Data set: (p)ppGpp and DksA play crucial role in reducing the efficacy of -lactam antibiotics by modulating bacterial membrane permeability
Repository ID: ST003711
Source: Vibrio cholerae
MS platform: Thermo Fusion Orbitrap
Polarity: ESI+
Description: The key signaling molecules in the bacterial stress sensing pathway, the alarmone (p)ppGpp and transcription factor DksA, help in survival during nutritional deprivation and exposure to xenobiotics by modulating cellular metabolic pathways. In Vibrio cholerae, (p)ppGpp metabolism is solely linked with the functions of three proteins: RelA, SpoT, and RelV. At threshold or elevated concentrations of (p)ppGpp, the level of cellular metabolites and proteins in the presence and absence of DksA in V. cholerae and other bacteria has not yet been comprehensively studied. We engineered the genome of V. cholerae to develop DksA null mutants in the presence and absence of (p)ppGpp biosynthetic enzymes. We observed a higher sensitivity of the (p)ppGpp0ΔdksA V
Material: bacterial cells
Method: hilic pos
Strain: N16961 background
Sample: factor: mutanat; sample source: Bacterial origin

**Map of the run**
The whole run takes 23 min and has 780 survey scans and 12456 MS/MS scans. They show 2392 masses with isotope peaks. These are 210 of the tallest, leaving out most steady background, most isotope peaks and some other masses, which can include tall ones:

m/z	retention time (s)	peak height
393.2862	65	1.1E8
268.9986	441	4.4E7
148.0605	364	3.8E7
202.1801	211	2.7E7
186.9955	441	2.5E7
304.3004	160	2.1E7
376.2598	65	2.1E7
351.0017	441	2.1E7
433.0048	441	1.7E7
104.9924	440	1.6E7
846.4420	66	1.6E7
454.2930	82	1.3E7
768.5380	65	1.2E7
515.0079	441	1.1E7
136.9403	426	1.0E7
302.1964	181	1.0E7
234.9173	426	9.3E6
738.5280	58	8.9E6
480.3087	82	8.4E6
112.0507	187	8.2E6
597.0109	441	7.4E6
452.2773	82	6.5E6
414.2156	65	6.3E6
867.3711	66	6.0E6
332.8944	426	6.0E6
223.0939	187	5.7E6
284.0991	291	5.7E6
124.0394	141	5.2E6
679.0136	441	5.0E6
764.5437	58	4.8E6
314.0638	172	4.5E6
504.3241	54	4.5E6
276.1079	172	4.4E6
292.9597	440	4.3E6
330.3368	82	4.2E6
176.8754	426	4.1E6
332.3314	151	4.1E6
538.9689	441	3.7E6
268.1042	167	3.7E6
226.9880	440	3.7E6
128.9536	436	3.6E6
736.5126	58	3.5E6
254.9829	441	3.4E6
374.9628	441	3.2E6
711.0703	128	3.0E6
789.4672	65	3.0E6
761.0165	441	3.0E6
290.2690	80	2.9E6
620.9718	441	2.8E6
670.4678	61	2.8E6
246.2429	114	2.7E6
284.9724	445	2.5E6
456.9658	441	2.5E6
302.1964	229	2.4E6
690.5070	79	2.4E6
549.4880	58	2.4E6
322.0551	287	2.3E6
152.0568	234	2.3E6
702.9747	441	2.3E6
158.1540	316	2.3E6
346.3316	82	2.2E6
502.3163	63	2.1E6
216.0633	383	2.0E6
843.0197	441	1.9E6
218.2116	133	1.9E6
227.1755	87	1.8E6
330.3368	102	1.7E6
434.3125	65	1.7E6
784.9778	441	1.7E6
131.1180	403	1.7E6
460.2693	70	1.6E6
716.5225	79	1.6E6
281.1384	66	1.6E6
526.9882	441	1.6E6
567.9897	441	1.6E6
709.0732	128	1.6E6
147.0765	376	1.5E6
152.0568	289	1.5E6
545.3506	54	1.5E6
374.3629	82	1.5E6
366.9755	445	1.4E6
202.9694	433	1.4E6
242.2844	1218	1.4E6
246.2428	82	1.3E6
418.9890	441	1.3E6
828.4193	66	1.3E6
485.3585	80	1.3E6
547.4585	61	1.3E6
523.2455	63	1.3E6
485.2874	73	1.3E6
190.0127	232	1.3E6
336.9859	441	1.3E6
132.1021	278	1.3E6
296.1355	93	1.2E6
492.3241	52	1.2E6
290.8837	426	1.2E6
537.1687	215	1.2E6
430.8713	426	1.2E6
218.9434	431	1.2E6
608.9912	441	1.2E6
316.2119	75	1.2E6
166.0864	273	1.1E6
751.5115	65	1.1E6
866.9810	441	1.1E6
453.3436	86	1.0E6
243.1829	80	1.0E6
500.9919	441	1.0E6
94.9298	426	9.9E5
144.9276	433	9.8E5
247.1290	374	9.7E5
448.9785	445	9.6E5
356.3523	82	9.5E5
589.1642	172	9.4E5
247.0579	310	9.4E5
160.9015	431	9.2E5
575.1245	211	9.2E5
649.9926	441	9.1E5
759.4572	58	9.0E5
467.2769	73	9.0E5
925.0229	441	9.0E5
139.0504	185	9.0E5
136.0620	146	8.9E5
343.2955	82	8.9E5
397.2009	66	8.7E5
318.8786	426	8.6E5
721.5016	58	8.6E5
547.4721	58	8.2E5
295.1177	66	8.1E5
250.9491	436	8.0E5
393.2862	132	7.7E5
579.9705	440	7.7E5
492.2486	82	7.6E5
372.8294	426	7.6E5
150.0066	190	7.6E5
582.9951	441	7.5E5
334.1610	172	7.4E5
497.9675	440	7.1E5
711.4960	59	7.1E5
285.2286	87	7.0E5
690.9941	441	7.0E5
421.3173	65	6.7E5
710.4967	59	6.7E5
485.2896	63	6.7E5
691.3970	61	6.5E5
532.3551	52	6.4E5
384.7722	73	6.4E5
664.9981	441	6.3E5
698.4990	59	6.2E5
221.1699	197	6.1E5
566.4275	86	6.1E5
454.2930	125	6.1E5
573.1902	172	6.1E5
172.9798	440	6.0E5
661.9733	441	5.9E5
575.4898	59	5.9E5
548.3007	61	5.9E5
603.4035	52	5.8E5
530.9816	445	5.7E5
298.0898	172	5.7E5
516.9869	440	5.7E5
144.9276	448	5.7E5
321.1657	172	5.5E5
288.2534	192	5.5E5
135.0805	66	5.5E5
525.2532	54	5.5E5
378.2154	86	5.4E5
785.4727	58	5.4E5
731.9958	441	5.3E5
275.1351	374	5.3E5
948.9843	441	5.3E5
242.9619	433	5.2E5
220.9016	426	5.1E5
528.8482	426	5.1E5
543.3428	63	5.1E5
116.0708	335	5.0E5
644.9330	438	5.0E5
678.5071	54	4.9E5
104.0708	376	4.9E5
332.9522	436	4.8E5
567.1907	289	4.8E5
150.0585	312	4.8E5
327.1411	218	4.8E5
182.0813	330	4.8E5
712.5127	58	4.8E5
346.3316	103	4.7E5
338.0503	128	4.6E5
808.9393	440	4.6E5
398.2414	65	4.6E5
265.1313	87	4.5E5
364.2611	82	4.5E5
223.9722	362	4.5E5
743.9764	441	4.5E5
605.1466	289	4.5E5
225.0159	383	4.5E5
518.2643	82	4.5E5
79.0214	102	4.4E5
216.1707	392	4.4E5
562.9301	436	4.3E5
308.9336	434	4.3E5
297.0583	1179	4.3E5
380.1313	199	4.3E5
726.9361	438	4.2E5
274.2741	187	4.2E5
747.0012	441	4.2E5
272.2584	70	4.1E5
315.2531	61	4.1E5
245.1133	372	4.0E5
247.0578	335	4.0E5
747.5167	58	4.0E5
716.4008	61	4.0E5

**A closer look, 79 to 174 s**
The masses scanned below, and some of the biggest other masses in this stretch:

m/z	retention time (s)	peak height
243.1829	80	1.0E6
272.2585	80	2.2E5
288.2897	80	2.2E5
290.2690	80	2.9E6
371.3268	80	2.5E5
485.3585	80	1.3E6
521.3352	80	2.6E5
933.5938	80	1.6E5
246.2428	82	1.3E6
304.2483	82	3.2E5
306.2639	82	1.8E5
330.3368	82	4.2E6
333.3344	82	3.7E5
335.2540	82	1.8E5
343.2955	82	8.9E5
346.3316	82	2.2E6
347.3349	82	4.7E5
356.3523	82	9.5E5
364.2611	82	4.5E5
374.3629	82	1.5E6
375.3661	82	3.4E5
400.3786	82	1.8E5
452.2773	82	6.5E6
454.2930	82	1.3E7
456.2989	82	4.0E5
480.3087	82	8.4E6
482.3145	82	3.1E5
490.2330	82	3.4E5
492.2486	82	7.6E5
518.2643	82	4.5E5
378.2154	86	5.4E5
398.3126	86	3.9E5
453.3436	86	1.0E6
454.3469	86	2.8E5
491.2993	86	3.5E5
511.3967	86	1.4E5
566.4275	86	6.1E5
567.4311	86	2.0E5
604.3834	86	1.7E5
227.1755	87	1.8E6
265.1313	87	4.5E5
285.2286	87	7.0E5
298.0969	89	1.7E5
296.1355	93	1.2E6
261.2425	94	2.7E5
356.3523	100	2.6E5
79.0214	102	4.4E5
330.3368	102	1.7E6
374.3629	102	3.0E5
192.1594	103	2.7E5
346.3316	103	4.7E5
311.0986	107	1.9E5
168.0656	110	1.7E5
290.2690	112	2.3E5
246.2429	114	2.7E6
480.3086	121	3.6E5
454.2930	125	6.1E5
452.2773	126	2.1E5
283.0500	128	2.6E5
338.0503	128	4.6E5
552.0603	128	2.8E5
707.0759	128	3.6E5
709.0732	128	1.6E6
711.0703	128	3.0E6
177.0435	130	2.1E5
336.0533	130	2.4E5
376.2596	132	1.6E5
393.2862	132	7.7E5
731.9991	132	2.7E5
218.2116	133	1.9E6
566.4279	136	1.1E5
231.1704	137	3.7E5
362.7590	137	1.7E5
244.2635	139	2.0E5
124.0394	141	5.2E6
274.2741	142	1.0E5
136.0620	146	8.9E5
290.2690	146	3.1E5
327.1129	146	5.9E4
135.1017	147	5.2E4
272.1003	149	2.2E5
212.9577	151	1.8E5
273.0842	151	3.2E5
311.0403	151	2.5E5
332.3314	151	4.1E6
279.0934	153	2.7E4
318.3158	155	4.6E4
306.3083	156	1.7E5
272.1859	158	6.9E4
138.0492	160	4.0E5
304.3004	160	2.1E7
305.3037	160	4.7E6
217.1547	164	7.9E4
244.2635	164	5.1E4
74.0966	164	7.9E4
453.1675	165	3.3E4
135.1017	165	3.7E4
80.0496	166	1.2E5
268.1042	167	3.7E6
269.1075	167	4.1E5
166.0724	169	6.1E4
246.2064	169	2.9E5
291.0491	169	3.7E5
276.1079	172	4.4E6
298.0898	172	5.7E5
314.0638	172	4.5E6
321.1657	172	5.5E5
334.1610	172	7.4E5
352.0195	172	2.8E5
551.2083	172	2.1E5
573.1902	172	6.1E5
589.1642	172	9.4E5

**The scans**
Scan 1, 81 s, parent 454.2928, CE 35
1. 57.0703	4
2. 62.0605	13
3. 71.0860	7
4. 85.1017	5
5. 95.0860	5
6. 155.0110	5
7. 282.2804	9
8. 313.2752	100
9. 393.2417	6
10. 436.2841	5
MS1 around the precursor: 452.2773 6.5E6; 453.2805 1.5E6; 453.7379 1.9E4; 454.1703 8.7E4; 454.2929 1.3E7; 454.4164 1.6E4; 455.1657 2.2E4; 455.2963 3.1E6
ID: [M+H]+ of LPE 16:0, C21H44NO7P (rule-based lipid annotation).
Peak formulas, by exact mass: 436.2841 C21H43NO6P+ loss of H2O | 393.2417 C19H38O6P+ loss of C2H7NO | 313.2752 C19H37O3+ | 282.2804 C18H36NO+ | 155.0110 C3H8O5P+ | 95.0860 C7H11+ | 85.1017 C6H13+ | 71.0860 C5H11+ | 62.0605 C2H8NO+

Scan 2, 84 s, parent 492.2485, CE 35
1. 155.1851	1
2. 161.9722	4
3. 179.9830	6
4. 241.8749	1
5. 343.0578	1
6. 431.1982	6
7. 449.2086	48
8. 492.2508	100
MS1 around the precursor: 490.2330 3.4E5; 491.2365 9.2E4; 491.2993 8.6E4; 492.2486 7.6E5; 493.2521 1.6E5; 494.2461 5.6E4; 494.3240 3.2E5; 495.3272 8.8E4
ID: Elutes with scan 1, and together they fit one molecule, C21H44NO7P, as [M+H]+ there and [M+K]+ here. A weak lead: LPE 16:0, C21H44NO7P, [M+K]+. This ion alone may not settle the call. (p = 0.63).
Peak formulas, by exact mass: 492.2508 C21H44KNO7P+ precursor | 449.2086 C19H39KO7P+ loss of C2H5N | 431.1982 C19H37KO6P+ loss of C2H7NO | 179.9830 C2H8KNO4P+ | 161.9722 C2H6KNO3P+

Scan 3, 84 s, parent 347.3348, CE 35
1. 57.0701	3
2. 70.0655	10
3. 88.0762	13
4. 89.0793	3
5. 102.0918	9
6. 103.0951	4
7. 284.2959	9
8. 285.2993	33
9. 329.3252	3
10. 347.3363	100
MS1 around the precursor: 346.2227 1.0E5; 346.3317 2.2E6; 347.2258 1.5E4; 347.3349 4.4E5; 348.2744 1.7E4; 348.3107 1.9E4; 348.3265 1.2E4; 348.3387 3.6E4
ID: Best ion formula, uncertain: C20H44NO3+. The selected precursor is its M+1 isotope peak. (p = 0.73)

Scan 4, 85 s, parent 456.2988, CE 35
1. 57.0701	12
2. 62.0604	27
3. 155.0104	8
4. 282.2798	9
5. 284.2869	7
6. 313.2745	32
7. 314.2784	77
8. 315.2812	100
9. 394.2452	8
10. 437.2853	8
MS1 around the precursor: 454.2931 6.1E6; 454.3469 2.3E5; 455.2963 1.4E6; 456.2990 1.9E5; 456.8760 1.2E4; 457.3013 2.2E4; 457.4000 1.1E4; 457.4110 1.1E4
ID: A weak lead: LPE 16:0, C21H44NO7P, [M+H]+. The selected precursor is its M+2 isotope peak. (p = 0.60)

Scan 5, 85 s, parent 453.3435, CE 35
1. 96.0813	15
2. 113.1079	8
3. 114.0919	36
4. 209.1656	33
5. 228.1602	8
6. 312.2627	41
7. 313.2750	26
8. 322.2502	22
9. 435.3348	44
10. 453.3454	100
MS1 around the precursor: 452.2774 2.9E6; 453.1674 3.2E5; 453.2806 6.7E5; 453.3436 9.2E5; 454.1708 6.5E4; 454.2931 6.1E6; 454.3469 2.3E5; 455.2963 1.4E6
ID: Best ion formula, uncertain: C24H45N4O4+. (p = 0.80) The spectrum may be mixed.
Peak formulas, by exact mass: 453.3454 C24H45N4O4+ precursor | 435.3348 C24H43N4O3+ loss of H2O | 322.2502 C18H32N3O2+ | 313.2750 C19H37O3+ | 228.1602 C12H22NO3+ | 209.1656 C12H21N2O+ | 114.0919 C6H12NO+ | 113.1079 C6H13N2+ | 96.0813 C6H10N+

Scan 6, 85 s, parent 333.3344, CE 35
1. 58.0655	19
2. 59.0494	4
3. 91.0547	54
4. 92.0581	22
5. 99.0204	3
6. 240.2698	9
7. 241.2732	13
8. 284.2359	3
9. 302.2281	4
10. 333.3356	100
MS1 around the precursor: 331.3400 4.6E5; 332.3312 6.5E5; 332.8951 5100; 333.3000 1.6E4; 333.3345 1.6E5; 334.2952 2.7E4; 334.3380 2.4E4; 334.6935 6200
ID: [M]+ of C23H42N; probably Benzyl-dimethyl-tetradecylammonium, CCCCCCCCCCCCCC[N+](C)(C)Cc1ccccc1 or a near isomer. (p = 0.90) Likely class: Benzene and substituted derivatives. The selected precursor is its M+1 isotope peak.

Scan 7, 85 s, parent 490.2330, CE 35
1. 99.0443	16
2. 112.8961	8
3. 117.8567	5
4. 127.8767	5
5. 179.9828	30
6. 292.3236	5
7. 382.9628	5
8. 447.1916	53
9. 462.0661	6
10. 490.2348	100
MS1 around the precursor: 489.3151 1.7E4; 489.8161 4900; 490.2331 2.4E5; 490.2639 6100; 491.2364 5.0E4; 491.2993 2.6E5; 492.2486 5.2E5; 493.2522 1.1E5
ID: A weak lead: LPE 16:1, C21H42NO7P, [M+K]+. This ion alone may not settle the call. (p = 0.53).
Peak formulas, by exact mass: 490.2348 C21H42KNO7P+ precursor | 447.1916 C19H37KO7P+ loss of C2H5N | 179.9828 C2H8KNO4P+ | 99.0443 C5H7O2+

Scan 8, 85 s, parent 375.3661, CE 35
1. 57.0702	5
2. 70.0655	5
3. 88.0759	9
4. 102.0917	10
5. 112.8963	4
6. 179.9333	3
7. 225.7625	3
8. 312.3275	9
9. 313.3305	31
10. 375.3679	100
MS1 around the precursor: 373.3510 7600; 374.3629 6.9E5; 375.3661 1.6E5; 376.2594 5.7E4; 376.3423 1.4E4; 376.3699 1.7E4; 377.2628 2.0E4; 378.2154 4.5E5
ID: Ion formula C22H48NO3+; adduct and structure open. The selected precursor is its M+1 isotope peak.

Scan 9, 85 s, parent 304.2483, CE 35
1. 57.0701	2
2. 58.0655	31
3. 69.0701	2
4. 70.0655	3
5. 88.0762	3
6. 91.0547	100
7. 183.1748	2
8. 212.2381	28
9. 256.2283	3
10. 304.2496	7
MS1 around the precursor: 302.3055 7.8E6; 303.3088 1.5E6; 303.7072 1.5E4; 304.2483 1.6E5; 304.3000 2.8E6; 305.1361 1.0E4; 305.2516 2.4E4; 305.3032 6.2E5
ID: Candidate ion formulas, none certain: C16H34NO4+ 0.94. Assuming C16H34NO4+: fragment formulas: 212.2381 C14H30N+, 91.0547 C7H7+, 58.0655 C3H8N+. The spectrum may be mixed.

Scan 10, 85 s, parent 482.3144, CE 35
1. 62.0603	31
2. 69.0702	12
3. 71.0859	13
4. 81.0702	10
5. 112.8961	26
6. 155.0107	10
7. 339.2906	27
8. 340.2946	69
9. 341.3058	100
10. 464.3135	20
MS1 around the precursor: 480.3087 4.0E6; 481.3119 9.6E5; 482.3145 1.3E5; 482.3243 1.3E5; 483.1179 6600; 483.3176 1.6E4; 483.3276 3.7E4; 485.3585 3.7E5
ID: Best ion formula, uncertain: C23H47NO7P+. The selected precursor is its M+2 isotope peak. (p = 0.50)

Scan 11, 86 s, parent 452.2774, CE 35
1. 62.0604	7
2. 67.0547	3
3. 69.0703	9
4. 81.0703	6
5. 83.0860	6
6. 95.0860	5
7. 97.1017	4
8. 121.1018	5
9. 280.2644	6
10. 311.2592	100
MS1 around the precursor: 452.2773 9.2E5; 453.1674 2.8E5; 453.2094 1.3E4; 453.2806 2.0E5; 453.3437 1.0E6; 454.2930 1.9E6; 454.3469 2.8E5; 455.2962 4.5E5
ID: Comes out with scan 7, and the two masses fit one molecule, C21H42NO7P, as [M+K]+ there and [M+H]+ here. Fragments are those of a lysophosphatidylethanolamine. Mass fits LPE 16:1, C21H42NO7P, as [M+H]+.
Peak formulas, by exact mass: 311.2592 C19H35O3+ | 280.2644 C18H34NO+ | 121.1018 C9H13+ | 97.1017 C7H13+ | 95.0860 C7H11+ | 83.0860 C6H11+ | 81.0703 C6H9+ | 69.0703 C5H9+ | 62.0604 C2H8NO+

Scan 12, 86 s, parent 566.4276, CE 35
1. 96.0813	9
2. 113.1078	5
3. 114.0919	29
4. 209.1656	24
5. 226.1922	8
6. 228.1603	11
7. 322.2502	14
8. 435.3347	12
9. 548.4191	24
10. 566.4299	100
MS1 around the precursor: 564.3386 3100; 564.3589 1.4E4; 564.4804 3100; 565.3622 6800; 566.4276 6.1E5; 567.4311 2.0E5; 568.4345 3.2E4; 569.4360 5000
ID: Tentatively O=C1CCCCCNC(=O)CCCCCNC(=O)CCCCCNC(=O)CCCCCNC(=O)CCCCCN1 (C30H55N5O5, [M+H]+). (p = 0.58).
Structure candidates for C30H55N5O5 [M+H]+, most likely first: O=C1CCCCCNC(=O)CCCCCNC(=O)CCCCCNC(=O)CCCCCNC(=O)CCCCCN1, p=58% | something else, p=42%
Peak formulas, by exact mass: 566.4299 C30H56N5O5+ precursor | 548.4191 C30H54N5O4+ loss of H2O | 435.3347 C24H43N4O3+ | 322.2502 C18H32N3O2+ | 228.1603 C12H22NO3+ | 226.1922 C12H24N3O+ | 209.1656 C12H21N2O+ | 114.0919 C6H12NO+ | 113.1078 C6H13N2+ | 96.0813 C6H10N+

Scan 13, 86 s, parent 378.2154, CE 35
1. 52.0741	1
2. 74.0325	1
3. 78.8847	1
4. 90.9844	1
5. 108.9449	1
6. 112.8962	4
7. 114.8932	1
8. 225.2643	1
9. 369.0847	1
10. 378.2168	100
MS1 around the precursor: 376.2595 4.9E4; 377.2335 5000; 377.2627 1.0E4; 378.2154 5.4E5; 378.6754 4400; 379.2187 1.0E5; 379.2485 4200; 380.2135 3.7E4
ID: Ion formula C18H33KN3O3+; adduct and structure open. This ion alone may not settle the call.

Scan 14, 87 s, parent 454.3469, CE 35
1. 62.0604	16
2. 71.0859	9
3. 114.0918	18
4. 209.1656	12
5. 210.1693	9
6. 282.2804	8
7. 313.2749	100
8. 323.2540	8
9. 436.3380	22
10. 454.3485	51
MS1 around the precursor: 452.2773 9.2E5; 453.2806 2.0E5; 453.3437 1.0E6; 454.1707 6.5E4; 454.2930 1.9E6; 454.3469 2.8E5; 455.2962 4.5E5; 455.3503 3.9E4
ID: Likely formula C24H44N4O4 ([M+H]+, ion C24H45N4O4+). The selected precursor is its M+1 isotope peak. (p = 0.75) The spectrum may be mixed.

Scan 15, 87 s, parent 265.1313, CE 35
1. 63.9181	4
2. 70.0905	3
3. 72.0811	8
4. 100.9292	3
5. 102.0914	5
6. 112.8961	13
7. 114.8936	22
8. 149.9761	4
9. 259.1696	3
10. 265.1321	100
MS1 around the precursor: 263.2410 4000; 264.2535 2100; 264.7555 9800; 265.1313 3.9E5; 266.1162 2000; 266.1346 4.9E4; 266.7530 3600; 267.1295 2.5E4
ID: Ion formula C12H22KN2O2+; adduct and structure open. This ion alone may not settle the call.

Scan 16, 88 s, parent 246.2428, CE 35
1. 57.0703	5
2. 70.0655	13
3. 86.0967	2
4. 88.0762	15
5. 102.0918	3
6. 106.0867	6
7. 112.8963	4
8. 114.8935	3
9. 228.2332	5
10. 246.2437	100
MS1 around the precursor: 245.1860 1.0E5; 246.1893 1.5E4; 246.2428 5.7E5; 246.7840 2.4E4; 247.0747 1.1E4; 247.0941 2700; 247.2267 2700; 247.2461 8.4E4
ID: Ion formula C14H32NO2+; adduct and structure open. (p = 1.00).
Peak formulas, by exact mass: 246.2437 C14H32NO2+ precursor | 228.2332 C14H30NO+ loss of H2O | 57.0703 C4H9+

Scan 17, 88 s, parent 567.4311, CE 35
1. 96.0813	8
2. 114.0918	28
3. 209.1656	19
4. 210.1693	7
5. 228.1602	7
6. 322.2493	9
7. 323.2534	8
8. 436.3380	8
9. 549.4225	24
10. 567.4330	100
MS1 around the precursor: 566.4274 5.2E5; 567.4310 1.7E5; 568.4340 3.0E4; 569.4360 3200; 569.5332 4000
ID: Tentatively O=C1CCCCCNC(=O)CCCCCNC(=O)CCCCCNC(=O)CCCCCNC(=O)CCCCCN1 (C30H55N5O5, [M+H]+). The selected precursor is its M+1 isotope peak. (p = 0.53)

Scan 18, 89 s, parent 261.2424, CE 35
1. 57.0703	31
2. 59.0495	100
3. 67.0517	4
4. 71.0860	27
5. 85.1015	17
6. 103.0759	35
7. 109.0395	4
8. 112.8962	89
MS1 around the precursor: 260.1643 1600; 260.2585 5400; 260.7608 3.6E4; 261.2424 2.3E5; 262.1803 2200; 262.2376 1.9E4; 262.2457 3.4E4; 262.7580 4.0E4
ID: Likely formula C15H32O3 ([M+H]+, ion C15H33O3+). (p = 0.97). Likely class: Organooxygen compounds.
Structure candidates for C15H32O3 [M+H]+, most likely first: 1-[2-(2-methoxyethoxy)ethoxy]decane, CCCCCCCCCCOCCOCCOC, p=45% | something else, p=55%
Peak formulas, by exact mass: 103.0759 C5H11O2+ | 85.1015 C6H13+ | 71.0860 C5H11+ | 59.0495 C3H7O+ | 57.0703 C4H9+

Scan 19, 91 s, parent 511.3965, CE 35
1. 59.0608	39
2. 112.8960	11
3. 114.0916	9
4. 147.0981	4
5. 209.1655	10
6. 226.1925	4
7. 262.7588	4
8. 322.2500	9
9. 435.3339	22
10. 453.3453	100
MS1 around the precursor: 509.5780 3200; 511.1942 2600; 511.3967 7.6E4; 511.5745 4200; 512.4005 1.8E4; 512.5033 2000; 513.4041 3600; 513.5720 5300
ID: Best ion formula, uncertain: C26H51N6O4+. This ion alone may not settle the call. (p = 0.87).
Peak formulas, by exact mass: 453.3453 C24H45N4O4+ loss of C2H6N2 | 435.3339 C24H43N4O3+ loss of C2H8N2O | 322.2500 C18H32N3O2+ | 226.1925 C12H24N3O+ | 209.1655 C12H21N2O+ | 114.0916 C6H12NO+ | 59.0608 C2H7N2+

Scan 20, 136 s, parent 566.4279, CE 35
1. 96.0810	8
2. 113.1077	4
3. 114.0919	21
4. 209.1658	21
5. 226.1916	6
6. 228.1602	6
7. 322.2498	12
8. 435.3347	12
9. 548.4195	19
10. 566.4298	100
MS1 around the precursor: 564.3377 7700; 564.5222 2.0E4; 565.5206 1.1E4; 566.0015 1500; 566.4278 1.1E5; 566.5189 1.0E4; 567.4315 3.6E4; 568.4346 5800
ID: Tentatively O=C1CCCCCNC(=O)CCCCCNC(=O)CCCCCNC(=O)CCCCCNC(=O)CCCCCN1 (C30H55N5O5, [M+H]+). (p = 0.56).
Structure candidates for C30H55N5O5 [M+H]+, most likely first: O=C1CCCCCNC(=O)CCCCCNC(=O)CCCCCNC(=O)CCCCCNC(=O)CCCCCN1, p=56% | something else, p=44%
Peak formulas, by exact mass: 566.4298 C30H56N5O5+ precursor | 548.4195 C30H54N5O4+ loss of H2O | 435.3347 C24H43N4O3+ | 322.2498 C18H32N3O2+ | 228.1602 C12H22NO3+ | 226.1916 C12H24N3O+ | 209.1658 C12H21N2O+ | 114.0919 C6H12NO+ | 113.1077 C6H13N2+ | 96.0810 C6H10N+

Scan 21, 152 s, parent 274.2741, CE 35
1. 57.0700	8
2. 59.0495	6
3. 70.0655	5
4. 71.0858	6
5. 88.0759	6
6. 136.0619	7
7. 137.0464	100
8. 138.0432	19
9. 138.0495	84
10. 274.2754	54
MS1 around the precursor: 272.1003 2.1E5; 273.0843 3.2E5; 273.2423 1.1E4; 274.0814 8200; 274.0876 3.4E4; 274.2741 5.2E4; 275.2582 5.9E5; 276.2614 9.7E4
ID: Best ion formula, uncertain: C16H36NO2+.

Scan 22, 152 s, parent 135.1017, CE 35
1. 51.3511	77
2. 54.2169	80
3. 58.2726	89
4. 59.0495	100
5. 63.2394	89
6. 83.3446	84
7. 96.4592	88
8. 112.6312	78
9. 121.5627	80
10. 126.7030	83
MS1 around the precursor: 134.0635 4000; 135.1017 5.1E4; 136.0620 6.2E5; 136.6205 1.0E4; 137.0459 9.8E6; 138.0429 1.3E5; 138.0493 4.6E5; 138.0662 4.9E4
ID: Ion formula C6H15O3+; adduct and structure open. A better scan would help confirm this. Much of the strong signal is not assigned to this ion.

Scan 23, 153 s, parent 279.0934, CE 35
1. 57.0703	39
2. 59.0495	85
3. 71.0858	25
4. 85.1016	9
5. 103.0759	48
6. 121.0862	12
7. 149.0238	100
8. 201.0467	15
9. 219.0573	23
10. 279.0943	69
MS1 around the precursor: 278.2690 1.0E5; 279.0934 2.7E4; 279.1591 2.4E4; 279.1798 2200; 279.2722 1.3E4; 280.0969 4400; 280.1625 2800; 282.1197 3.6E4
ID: Best ion formula, uncertain: C18H16OP+. The spectrum may be mixed.

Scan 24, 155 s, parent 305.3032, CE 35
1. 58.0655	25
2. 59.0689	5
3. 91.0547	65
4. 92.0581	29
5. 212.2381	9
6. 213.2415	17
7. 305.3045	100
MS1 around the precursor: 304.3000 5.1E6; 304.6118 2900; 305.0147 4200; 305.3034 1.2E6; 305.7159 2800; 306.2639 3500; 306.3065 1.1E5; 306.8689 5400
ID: [M]+ of C21H38N; probably Benzododecinium, CCCCCCCCCCCC[N+](C)(C)Cc1ccccc1 or a near isomer. (p = 0.89) Likely class: Benzene and substituted derivatives. The selected precursor is its M+1 isotope peak.

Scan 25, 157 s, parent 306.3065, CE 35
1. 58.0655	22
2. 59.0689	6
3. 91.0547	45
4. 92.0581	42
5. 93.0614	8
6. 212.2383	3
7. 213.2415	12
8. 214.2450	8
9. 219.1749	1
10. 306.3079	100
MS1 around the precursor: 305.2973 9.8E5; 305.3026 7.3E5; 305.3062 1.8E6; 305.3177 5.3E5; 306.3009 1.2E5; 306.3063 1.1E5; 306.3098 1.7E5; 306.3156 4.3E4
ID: Ion formula C21H38N+; adduct and structure open. The selected precursor is its M+2 isotope peak. The spectrum may be mixed.

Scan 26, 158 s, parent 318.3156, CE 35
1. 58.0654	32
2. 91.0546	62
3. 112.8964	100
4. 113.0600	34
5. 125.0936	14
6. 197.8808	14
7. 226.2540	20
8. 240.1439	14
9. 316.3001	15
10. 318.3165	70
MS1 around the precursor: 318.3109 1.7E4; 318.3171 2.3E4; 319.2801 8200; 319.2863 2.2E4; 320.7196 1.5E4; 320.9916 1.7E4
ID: Ion formula C22H40N+; adduct and structure open. A better scan would help confirm this. Much of the strong signal is not assigned to this ion. The spectrum may be mixed.

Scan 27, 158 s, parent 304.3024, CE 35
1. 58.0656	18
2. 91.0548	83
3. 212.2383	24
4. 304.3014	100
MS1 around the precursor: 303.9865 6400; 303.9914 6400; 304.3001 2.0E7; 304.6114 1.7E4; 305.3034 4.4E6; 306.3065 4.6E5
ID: Best ion formula, uncertain: C18H40NO2+. The selected precursor is its M+2 isotope peak.

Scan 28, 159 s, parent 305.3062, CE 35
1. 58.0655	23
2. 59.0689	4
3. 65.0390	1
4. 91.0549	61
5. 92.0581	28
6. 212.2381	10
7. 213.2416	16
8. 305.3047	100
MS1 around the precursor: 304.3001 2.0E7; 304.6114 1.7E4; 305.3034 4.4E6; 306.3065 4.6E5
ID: Unassigned.

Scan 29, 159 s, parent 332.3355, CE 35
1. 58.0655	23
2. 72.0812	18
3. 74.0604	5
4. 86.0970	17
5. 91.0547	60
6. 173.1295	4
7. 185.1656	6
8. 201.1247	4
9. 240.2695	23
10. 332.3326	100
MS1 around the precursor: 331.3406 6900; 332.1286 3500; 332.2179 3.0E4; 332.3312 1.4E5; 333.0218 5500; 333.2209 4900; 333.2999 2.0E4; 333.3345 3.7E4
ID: Not annotated.

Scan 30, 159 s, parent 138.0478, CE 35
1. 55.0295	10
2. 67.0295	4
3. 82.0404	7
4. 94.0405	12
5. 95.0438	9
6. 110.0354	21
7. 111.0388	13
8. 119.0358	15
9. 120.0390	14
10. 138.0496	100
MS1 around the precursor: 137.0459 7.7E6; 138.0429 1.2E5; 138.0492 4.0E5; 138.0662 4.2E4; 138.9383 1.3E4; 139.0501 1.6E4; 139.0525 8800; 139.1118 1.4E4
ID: No confident match or formula.

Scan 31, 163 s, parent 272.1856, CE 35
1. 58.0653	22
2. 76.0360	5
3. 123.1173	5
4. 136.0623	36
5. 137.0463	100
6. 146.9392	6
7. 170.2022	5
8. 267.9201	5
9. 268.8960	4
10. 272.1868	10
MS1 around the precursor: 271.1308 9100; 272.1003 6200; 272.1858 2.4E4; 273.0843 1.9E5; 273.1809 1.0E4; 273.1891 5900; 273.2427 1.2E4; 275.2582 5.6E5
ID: No confident match or formula.

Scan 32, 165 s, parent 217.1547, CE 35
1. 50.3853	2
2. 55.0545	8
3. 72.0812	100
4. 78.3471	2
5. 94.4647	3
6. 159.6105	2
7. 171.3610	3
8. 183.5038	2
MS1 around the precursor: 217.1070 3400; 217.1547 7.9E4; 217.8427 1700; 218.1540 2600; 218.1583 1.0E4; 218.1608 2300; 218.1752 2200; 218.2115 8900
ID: Best ion formula, uncertain: C10H21N2O3+. (p = 0.84). Likely class: Carboxylic acids and derivatives.
Structure candidates for C10H20N2O3 [M+H]+, most likely first: Valylvaline, CC(C)C(N)C(=O)NC(C(=O)O)C(C)C, p=18% | something else, p=82%
Peak formulas, by exact mass: 72.0812 C4H10N+ | 55.0545 C4H7+

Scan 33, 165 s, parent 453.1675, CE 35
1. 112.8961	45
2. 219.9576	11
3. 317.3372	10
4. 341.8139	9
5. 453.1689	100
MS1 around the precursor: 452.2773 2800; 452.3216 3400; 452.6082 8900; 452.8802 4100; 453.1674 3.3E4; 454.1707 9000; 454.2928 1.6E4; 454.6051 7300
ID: Best ion formula, uncertain: C24H30KO6+. This ion alone may not settle the call.

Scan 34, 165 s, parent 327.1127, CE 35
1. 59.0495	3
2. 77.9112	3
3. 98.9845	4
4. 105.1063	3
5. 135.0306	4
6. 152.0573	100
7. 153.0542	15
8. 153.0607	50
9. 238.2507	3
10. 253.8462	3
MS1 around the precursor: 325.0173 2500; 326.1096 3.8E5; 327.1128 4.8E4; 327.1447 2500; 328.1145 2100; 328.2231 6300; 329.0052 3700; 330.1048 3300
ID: Best ion formula, uncertain: C12H16N5O6+. The selected precursor is its M+1 isotope peak. (p = 0.70)

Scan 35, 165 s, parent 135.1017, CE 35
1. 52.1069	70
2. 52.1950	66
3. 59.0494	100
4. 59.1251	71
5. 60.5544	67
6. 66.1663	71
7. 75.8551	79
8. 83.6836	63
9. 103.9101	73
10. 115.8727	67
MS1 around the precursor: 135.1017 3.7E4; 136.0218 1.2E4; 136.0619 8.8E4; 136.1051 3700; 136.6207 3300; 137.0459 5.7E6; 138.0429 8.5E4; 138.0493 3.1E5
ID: Likely formula C6H14O3 ([M+H]+, ion C6H15O3+). Much of the strong signal is not assigned to this ion.

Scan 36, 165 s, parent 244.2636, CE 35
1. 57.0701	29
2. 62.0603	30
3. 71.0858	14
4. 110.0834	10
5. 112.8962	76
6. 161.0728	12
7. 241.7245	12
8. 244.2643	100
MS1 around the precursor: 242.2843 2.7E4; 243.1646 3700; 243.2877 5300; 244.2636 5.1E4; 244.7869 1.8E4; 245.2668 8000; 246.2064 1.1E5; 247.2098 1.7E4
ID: Likely formula C15H33NO ([M+H]+, ion C15H34NO+).

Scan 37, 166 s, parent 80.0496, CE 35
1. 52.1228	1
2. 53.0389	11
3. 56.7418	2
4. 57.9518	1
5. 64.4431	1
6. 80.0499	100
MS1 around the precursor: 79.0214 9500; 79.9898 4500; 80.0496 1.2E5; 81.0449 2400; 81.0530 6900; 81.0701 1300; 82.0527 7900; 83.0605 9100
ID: Ion formula C5H6N+; adduct and structure open. Possibly formed in the source. (p = 1.00).
Peak formulas, by exact mass: 80.0499 C5H6N+ precursor | 53.0389 C4H5+ loss of HCN

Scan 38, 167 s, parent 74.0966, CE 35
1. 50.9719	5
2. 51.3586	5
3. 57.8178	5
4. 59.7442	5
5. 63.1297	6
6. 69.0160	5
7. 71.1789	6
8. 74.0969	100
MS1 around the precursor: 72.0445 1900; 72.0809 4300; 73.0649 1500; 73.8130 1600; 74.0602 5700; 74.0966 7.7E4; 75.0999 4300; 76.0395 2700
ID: Ion formula C4H12N+; adduct and structure open. A better scan would help confirm this.

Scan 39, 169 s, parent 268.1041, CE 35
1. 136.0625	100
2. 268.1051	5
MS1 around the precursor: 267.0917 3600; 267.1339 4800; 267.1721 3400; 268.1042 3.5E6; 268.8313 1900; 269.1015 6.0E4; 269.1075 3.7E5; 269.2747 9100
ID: Ion formula C10H14N5O4+; adduct and structure open. A better scan would help confirm this. (p = 0.95).
Structure candidates for C10H13N5O4 [M+H]+, most likely first: Adenosine, Nc1ncnc2c1ncn2C1OC(CO)C(O)C1O, p=31% | 2-(hydroxymethyl)-5-(2-imino-1H-purin-9-yl)oxolane-3,4-diol, N=c1nc2c(c[nH]1)ncn2C1OC(CO)C(O)C1O, p=6% | something else, p=63%
Peak formulas, by exact mass: 268.1051 C10H14N5O4+ precursor | 136.0625 C5H6N5+

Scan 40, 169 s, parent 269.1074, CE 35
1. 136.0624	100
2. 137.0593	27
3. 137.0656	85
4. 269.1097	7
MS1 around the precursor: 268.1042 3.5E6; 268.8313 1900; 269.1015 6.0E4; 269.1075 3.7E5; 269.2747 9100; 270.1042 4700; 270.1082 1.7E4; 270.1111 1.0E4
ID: Ion formula C10H14N5O4+; adduct and structure open. The selected precursor is its M+1 isotope peak. (p = 0.95)

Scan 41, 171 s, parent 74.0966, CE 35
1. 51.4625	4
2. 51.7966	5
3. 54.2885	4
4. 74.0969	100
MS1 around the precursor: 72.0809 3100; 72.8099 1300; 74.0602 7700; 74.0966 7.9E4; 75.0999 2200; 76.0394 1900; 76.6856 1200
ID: Ion formula C4H12N+; adduct and structure open. A better scan would help confirm this.

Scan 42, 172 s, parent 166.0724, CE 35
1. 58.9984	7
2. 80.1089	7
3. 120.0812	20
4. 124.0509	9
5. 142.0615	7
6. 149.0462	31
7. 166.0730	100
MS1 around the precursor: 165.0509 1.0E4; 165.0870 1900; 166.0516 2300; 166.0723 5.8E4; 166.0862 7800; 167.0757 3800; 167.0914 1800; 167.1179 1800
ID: Tentatively 7-MeG, Cn1cnc2nc(N)nc(O)c21 (C6H7N5O, [M+H]+).

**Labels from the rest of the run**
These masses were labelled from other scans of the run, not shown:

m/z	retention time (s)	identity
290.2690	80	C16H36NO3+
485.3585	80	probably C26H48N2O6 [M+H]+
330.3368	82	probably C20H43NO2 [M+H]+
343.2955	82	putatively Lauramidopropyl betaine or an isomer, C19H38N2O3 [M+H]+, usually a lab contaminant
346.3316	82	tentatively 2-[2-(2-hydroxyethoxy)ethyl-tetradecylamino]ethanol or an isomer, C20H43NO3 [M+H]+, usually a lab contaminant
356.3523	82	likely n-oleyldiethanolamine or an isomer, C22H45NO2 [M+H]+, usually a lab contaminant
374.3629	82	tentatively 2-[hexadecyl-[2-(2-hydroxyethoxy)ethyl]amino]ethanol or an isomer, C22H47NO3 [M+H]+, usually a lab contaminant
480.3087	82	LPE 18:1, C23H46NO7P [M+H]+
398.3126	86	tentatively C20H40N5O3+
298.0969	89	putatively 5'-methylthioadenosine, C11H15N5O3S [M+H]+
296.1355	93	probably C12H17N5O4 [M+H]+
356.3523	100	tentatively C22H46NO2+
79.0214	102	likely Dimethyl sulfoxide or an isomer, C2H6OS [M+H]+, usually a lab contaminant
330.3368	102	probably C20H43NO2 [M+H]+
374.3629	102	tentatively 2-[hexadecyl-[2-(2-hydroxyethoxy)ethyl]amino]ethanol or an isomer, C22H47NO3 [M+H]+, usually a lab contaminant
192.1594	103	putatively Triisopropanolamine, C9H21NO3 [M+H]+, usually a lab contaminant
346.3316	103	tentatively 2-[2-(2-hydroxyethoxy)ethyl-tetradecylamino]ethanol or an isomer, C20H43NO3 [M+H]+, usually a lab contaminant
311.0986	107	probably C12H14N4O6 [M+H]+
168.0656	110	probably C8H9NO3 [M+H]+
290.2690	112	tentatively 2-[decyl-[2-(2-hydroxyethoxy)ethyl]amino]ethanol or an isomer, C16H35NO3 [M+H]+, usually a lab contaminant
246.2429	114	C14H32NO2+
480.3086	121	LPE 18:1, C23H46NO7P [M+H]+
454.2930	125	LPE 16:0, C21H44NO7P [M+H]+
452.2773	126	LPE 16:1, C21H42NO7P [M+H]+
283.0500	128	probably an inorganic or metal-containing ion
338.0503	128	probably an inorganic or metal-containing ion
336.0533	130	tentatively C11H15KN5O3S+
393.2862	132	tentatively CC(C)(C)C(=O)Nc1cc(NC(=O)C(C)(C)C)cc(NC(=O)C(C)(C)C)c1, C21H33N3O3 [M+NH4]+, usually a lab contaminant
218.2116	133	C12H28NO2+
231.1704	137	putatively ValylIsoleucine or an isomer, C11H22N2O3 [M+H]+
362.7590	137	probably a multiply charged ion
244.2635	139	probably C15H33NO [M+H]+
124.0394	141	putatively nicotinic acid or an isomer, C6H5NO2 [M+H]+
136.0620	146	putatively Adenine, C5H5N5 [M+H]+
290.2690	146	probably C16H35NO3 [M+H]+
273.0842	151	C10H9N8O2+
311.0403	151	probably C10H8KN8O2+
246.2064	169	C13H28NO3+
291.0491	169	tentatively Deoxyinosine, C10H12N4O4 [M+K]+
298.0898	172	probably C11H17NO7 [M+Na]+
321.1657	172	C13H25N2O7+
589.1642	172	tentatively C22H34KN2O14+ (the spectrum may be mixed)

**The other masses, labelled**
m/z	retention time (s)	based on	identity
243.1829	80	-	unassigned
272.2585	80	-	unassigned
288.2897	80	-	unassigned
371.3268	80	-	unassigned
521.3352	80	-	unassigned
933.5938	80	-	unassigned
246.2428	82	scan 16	C14H32NO2+
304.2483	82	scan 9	unassigned
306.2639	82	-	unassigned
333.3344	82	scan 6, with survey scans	probably an isotope peak of 330.3368
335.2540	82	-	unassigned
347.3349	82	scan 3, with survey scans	probably an isotope peak of 346.3316
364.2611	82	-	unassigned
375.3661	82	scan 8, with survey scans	probably an isotope peak of 374.3629
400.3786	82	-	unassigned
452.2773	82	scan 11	LPE 16:1, C21H42NO7P [M+H]+
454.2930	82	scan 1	LPE 16:0, C21H44NO7P [M+H]+
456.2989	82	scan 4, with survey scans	probably an isotope peak of 454.2930
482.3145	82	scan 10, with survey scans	probably an isotope peak of 480.3087
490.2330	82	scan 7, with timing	probably [M+K]+ of the molecule that gives 452.2773 (LPE 16:1)
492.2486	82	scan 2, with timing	probably [M+K]+ of the molecule that gives 454.2930 (LPE 16:0)
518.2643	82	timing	probably [M+K]+ of the molecule that gives 480.3087 (LPE 18:1)
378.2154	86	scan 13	probably C18H33KN3O3+
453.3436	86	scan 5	tentatively C24H45N4O4+ (the spectrum may be mixed)
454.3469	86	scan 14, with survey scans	probably an isotope peak of 453.3436
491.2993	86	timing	probably [2M+K]+ of the molecule that gives 265.1313 (C12H22N2O2)
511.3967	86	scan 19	tentatively C26H51N6O4+
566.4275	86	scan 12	tentatively O=C1CCCCCNC(=O)CCCCCNC(=O)CCCCCNC(=O)CCCCCNC(=O)CCCCCN1, C30H55N5O5 [M+H]+, usually a lab contaminant
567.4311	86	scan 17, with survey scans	probably an isotope peak of 566.4275
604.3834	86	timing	probably [M+K]+ of the molecule that gives 566.4275 (C30H55N5O5), usually a lab contaminant
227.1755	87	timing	probably [M+H]+ of the molecule that gives 265.1313 (C12H22N2O2)
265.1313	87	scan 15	probably C12H22KN2O2+, which with 227.1755 and 491.2993 fits [M+K]+ of C12H22N2O2
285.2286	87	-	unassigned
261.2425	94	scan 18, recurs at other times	probably C15H32O3 [M+H]+ (perhaps background, or a peak's tail)
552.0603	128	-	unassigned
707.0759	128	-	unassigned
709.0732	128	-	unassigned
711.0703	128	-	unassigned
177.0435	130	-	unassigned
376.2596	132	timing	probably [M+H]+ of the molecule that gives 393.2862 (C21H33N3O3), usually a lab contaminant
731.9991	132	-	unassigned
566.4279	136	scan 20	tentatively O=C1CCCCCNC(=O)CCCCCNC(=O)CCCCCNC(=O)CCCCCNC(=O)CCCCCN1, C30H55N5O5 [M+H]+, usually a lab contaminant
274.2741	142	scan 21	tentatively C16H36NO2+
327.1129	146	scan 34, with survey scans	probably an isotope peak of 326.1093
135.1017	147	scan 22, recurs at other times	probably C6H15O3+ (the spectrum may be mixed) (perhaps background, or a peak's tail)
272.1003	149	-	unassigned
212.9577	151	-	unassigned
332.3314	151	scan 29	unassigned
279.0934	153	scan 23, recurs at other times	tentatively C18H16OP+ (the spectrum may be mixed) (perhaps background, or a peak's tail)
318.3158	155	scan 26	probably C22H40N+ (the spectrum may be mixed)
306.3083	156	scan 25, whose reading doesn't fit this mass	unassigned
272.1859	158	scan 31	unassigned
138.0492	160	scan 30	unassigned
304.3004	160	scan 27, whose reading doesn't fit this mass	unassigned
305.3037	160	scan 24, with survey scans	probably an isotope peak of 304.3004
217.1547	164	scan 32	tentatively C10H21N2O3+
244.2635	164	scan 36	probably C15H33NO [M+H]+
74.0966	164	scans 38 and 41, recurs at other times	probably C4H12N+ (perhaps background, or a peak's tail)
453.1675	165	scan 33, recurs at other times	tentatively C24H30KO6+ (perhaps background, or a peak's tail)
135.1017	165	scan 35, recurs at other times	probably C6H14O3 [M+H]+ (the spectrum may be mixed) (perhaps background, or a peak's tail)
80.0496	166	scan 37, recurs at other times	C5H6N+ (perhaps background, or a peak's tail)
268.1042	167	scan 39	probably C10H14N5O4+
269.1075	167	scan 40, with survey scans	probably an isotope peak of 268.1042
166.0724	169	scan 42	tentatively 7-MeG, C6H7N5O [M+H]+
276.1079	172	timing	probably [M+H]+ of the molecule that gives 298.0898 (C11H17NO7)
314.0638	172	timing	probably [M+K]+ of the molecule that gives 298.0898 (C11H17NO7)
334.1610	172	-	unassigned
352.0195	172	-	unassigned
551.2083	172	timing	probably [2M+H]+ of the molecule that gives 298.0898 (C11H17NO7)
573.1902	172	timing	probably [2M+Na]+ of the molecule that gives 298.0898 (C11H17NO7)

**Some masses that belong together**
- At 82 s, 2 masses probably come from one molecule, LPE 16:0 (C21H44NO7P): 454.2930 [M+H]+ and 492.2486 [M+K]+.
- At 82 s, 2 masses probably come from one molecule, LPE 16:1 (C21H42NO7P): 452.2773 [M+H]+ and 490.2330 [M+K]+.
- At 82 s, 2 masses probably come from one molecule, LPE 18:1 (C23H46NO7P): 480.3087 [M+H]+ and 518.2643 [M+K]+.
- At 86 s, 2 masses probably come from one molecule, tentatively O=C1CCCCCNC(=O)CCCCCNC(=O)CCCCCNC(=O)CCCCCNC(=O)CCCCCN1 (C30H55N5O5), usually a lab contaminant: 566.4275 [M+H]+ and 604.3834 [M+K]+.
- At 87 s, 3 masses probably come from one molecule, C12H22N2O2: 265.1313 [M+K]+, 227.1755 [M+H]+ and 491.2993 [2M+K]+.
- At 132 s, 2 masses probably come from one molecule, tentatively CC(C)(C)C(=O)Nc1cc(NC(=O)C(C)(C)C)cc(NC(=O)C(C)(C)C)c1 (C21H33N3O3), usually a lab contaminant: 393.2862 [M+NH4]+ and 376.2596 [M+H]+.
- At 172 s, 5 masses probably come from one molecule, C11H17NO7: 298.0898 [M+Na]+, 276.1079 [M+H]+, 314.0638 [M+K]+, 551.2083 [2M+H]+ and 573.1902 [2M+Na]+.